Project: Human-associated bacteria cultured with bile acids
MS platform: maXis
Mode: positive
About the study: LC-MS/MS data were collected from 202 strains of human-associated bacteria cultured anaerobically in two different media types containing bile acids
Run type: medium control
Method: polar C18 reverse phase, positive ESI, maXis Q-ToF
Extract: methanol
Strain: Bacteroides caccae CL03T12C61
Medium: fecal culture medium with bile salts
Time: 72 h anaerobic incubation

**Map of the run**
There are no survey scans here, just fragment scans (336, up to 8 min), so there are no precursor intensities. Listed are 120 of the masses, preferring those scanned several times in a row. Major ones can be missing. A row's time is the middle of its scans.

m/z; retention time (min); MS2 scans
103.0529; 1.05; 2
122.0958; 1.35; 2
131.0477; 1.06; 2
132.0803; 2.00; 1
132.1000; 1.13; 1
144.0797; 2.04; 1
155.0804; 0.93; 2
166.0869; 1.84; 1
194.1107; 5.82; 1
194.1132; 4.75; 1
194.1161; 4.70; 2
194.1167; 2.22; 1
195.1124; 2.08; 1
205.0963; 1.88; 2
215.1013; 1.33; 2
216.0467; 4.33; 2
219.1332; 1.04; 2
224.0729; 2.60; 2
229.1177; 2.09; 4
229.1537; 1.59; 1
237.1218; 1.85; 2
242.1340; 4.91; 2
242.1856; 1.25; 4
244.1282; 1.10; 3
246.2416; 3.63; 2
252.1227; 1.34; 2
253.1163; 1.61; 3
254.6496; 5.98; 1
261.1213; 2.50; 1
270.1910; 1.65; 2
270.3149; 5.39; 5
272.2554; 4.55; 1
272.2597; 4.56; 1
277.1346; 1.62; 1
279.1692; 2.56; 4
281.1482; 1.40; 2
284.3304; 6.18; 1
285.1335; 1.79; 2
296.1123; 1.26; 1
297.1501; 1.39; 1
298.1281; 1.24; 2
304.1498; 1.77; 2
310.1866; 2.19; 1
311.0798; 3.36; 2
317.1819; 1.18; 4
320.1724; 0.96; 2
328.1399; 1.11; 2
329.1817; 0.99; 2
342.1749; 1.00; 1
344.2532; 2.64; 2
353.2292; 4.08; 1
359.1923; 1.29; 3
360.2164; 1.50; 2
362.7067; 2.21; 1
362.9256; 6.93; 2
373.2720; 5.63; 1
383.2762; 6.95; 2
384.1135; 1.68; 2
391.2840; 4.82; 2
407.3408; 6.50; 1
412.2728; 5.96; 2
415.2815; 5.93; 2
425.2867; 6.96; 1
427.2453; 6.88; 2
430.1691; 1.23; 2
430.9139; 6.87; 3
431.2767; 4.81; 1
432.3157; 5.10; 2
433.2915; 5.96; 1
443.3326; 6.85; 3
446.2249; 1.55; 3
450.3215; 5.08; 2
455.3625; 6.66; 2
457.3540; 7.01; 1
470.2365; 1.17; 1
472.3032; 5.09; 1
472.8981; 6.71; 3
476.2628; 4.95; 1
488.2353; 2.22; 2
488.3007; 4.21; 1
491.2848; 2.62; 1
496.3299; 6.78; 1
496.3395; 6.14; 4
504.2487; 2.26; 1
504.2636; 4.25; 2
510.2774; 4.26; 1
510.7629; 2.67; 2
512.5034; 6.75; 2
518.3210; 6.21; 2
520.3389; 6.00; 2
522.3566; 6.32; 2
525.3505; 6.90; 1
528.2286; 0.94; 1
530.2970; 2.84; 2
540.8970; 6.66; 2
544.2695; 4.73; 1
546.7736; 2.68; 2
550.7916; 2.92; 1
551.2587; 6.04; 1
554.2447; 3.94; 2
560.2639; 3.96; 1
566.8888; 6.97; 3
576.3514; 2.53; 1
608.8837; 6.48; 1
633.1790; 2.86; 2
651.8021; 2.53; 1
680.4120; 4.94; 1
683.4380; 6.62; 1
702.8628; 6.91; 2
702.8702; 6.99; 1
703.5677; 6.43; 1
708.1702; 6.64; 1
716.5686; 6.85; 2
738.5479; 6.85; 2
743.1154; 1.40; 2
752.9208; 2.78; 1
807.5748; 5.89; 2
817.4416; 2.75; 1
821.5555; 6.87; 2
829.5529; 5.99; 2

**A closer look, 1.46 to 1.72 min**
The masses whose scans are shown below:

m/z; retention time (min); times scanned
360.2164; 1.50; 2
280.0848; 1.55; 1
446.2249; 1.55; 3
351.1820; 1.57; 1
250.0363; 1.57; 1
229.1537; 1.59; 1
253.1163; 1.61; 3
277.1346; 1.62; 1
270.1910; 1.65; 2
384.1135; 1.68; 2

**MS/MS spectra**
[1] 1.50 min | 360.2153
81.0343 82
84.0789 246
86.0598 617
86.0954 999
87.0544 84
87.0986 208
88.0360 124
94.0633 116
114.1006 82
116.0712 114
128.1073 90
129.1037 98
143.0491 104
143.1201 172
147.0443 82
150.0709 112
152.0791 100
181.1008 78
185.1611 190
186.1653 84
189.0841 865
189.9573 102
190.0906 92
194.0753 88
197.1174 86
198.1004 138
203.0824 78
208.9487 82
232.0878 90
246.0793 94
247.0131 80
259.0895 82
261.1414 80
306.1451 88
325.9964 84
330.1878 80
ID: Ion formula C16H30N3O6+; adduct and structure open. A better scan would help confirm this.

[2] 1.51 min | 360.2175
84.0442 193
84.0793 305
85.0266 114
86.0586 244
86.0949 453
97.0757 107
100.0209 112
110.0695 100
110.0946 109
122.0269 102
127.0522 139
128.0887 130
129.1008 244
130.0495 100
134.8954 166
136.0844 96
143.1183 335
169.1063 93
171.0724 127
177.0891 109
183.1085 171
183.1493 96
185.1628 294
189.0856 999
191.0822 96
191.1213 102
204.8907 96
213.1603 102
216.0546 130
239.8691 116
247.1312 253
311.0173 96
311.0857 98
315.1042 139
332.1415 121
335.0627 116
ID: Best ion formula, uncertain: C21H30NO4+. A better scan would help confirm this. Much of the strong signal is not assigned to this ion.

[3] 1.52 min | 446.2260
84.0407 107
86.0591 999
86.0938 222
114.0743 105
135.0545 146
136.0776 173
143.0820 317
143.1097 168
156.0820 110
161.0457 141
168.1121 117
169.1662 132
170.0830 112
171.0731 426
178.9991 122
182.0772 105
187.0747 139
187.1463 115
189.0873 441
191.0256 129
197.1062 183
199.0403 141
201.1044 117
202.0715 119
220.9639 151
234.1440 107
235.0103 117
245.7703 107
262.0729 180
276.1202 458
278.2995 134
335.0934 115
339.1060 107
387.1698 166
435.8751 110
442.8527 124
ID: C18H32N5O8+; most likely C18H31N5O8 as [M+H]+. No structure assigned. A better scan would help confirm this. Confidence 0.72.
Peak assignments: 135.0545 C7H7N2O+; 143.0820 C6H11N2O2+; 161.0457 C7H5N4O+; 168.1121 C8H14N3O+; 170.0830 C11H10N2+•; 182.0772 C4H12N3O5+; 187.0747 C12H11O2+; 189.0873 C7H13N2O4+; 197.1062 C13H13N2+; 234.1440 C9H20N3O4+

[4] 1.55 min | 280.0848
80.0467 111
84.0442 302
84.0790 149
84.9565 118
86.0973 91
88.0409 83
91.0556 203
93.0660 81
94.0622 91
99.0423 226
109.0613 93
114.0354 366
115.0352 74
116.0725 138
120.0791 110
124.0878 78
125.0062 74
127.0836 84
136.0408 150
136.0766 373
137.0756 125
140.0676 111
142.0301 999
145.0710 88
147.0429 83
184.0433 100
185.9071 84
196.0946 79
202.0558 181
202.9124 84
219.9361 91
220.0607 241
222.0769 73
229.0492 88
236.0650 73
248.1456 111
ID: Ion formula C10H18NO6S+; adduct and structure open. A better scan would help confirm this.

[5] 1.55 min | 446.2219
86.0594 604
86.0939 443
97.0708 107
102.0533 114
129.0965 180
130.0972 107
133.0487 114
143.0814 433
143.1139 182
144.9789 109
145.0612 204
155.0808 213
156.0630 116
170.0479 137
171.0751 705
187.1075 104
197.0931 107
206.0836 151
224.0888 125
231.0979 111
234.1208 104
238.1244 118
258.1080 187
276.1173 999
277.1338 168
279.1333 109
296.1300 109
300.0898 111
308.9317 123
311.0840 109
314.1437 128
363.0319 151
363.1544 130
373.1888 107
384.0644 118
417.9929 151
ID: Best ion formula, uncertain: C18H32N5O8+. A better scan would help confirm this. Confidence 0.61.
Peak assignments: 86.0594 C4H8NO+; 130.0972 C5H12N3O+; 133.0487 C5H9O4+; 143.0814 C6H11N2O2+; 145.0612 C5H9N2O3+; 155.0808 C7H11N2O2+; 170.0479 C10H6N2O+•; 171.0751 C5H9N5O2+•; 187.1075 C8H15N2O3+; 197.0931 C9H13N2O3+; 206.0836 C14H10N2+•; 231.0979 C9H15N2O5+; 258.1080 C10H16N3O5+ (loss of C8H16N2O3); 276.1173 C10H18N3O6+ (loss of C8H14N2O2); 279.1333 C14H19N2O4+ (loss of C4H13N3O4)

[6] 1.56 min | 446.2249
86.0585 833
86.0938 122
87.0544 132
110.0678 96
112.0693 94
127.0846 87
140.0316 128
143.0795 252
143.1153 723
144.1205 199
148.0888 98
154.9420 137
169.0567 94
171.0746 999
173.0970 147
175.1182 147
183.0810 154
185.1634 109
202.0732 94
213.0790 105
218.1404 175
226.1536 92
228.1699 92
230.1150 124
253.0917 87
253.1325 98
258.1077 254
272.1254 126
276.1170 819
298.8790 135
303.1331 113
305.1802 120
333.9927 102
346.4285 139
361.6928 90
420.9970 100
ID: C18H32N5O8+; most likely C18H31N5O8 as [M+H]+. No structure assigned. A better scan would help confirm this. Confidence 0.84.
Peak assignments: 87.0544 C3H7N2O+; 171.0746 C5H9N5O2+•; 173.0970 C12H13O+; 175.1182 C6H15N4O2+; 183.0810 C13H11O+; 202.0732 C9H8N5O+; 213.0790 C13H11NO2+•; 218.1404 C11H16N5+; 226.1536 C11H20N3O2+; 228.1699 C11H22N3O2+; 253.1325 C16H17N2O+; 258.1077 C10H16N3O5+ (loss of C8H16N2O3); 303.1331 C16H19N2O4+; 305.1802 C12H25N4O5+ (loss of C6H7NO3)

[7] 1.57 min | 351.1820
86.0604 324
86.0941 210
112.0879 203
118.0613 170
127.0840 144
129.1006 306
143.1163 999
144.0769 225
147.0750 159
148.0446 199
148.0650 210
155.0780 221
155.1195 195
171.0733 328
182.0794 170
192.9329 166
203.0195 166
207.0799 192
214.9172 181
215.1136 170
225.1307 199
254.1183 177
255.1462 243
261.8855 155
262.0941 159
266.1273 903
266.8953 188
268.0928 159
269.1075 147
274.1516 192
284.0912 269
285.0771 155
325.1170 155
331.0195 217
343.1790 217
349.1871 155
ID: Best ion formula, uncertain: C19H28ClN2O2+. A better scan would help confirm this. Much of the strong signal is not assigned to this ion.

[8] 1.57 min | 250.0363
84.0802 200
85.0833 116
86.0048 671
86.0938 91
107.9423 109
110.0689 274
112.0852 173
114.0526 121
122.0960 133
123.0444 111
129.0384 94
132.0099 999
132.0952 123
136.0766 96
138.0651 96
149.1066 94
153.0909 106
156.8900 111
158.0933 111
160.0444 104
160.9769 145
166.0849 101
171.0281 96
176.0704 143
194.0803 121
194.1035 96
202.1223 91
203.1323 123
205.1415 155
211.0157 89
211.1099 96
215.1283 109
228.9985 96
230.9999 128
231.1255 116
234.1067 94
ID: Best ion formula, uncertain: C8H12NO6S+. A better scan would help confirm this.

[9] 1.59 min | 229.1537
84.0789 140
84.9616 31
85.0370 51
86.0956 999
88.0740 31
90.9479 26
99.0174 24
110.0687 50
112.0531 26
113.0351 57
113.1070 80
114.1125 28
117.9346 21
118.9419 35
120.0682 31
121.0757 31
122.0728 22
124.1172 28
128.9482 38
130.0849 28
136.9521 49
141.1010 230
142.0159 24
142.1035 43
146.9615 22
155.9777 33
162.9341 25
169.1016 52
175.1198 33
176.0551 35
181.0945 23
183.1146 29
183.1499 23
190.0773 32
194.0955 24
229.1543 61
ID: C11H21N2O3+; most likely C11H20N2O3 as [M+H]+. No structure assigned. Confidence 0.91. Class: Carboxylic acids and derivatives. A better scan would help confirm this.
Peak assignments: 86.0956 C5H12N+ (loss of C6H9NO3); 113.0351 C4H5N2O2+ (loss of C7H16O); 113.1070 C6H13N2+ (loss of C5H8O3); 229.1543 C11H21N2O3+ precursor

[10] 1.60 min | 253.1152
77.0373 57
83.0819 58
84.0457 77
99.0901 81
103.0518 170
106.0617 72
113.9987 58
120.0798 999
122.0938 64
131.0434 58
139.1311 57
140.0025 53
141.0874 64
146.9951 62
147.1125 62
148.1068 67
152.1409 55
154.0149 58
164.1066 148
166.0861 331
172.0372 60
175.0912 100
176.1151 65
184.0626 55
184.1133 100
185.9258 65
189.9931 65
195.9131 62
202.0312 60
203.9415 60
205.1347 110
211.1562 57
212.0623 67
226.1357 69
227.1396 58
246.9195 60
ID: Fragments with one fitting formula: 147.1125 C6H15N2O2+. Formula: undetermined. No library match.

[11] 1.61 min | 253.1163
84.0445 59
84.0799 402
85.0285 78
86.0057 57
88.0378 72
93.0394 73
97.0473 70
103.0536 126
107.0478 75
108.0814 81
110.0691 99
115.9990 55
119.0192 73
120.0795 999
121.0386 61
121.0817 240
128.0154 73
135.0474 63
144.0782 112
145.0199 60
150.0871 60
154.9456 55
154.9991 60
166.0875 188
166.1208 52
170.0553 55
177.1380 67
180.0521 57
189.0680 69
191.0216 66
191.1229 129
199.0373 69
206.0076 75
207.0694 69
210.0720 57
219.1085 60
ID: Fragments with one fitting formula: 108.0814 C7H10N+, 103.0536 C8H7+, 85.0285 C4H5O2+, 84.0799 C5H10N+, 84.0445 C4H6NO+. Often a marker: 84.0799 (lysine or pipecolate immonium); isomers are possible. Formula: undetermined. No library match.

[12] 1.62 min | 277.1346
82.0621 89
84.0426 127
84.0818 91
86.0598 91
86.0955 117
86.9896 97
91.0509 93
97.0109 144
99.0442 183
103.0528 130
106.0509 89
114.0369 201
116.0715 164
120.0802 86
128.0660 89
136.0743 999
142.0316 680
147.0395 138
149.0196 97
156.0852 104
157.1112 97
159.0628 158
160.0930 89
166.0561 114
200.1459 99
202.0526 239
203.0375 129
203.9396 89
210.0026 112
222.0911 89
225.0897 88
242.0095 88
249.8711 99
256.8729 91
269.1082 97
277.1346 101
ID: Fragments with one fitting formula: 120.0802 C8H10N+, 116.0715 C5H10NO2+, 86.0955 C5H12N+, 86.0598 C4H8NO+. Formula: undetermined. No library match.

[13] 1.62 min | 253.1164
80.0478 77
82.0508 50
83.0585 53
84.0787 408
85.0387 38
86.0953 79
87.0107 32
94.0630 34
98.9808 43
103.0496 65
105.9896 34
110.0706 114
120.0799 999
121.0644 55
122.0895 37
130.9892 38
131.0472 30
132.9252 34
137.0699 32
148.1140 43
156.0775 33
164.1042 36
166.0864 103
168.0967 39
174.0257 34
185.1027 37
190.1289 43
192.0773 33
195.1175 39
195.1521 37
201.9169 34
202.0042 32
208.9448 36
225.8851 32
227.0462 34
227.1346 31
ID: Fragments with one fitting formula: 120.0799 C8H10N+, 110.0706 C5H8N3+, 103.0496 C3H7N2O2+. Often a marker: 120.0799 (phenylalanine immonium); isomers are possible. Formula: undetermined. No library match.

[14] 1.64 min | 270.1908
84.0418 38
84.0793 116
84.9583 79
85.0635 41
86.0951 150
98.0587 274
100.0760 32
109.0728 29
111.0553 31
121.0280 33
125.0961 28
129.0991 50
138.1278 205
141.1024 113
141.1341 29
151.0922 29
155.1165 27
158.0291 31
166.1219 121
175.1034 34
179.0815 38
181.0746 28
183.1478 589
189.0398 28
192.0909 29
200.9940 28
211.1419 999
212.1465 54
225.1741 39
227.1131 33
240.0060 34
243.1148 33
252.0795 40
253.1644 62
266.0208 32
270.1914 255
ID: C12H24N5O2+; most likely C12H23N5O2 as [M+H]+. No structure assigned. Confidence 0.71. Class: Carboxylic acids and derivatives.
Ranked candidates for C12H23N5O2 [M+H]+: 0.15 cyclo(L-Leu-Arg), CC(C)CC1NC(=O)C(CCCNC(=N)N)NC1=O; 0.85 none of these
Peak assignments: 138.1278 C9H16N+ (loss of C3H8N4O2); 141.1024 C7H13N2O+ (loss of C5H11N3O); 166.1219 C10H16NO+ (loss of C2H8N4O); 211.1419 C9H17N5O+•; 253.1644 C12H21N4O2+ (loss of NH3); 270.1914 C12H24N5O2+ precursor

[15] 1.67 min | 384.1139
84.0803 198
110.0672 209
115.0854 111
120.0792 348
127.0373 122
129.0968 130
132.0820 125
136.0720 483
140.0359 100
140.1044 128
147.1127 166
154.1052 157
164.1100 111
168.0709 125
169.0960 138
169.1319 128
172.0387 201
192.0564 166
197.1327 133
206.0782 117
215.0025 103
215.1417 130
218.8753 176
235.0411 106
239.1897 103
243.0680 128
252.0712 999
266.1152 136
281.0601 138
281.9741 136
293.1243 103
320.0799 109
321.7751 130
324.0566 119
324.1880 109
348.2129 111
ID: Ion formula C14H18N5O8+; adduct and structure open. A better scan would help confirm this.

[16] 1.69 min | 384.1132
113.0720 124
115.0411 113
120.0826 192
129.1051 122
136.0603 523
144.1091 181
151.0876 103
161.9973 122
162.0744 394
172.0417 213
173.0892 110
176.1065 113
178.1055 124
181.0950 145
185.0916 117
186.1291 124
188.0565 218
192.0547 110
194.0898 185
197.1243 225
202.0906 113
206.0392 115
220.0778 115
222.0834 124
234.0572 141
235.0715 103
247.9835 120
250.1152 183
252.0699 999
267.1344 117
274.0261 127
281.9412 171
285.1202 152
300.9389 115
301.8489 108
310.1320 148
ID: [M+H]+ of C14H17N5O8; a weak lead is S-N6-succinyladenosine, O=C(O)CC(Nc1ncnc2c1ncn2C1OC(CO)C(O)C1O)C(=O)O or something close to it.

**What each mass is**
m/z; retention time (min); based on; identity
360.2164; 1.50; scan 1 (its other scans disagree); probably C16H30N3O6+
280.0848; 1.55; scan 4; probably C10H18NO6S+
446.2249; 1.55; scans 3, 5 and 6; probably C18H31N5O8 [M+H]+
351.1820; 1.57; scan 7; tentatively C19H28ClN2O2+ (the spectrum may be mixed)
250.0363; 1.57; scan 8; tentatively C8H12NO6S+
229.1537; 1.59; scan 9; probably C11H20N2O3 [M+H]+
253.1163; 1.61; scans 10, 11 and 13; unknown
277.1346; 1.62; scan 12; unknown
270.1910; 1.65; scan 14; probably C12H23N5O2 [M+H]+
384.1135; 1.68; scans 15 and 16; tentatively S-N6-succinyladenosine or an isomer, C14H17N5O8 [M+H]+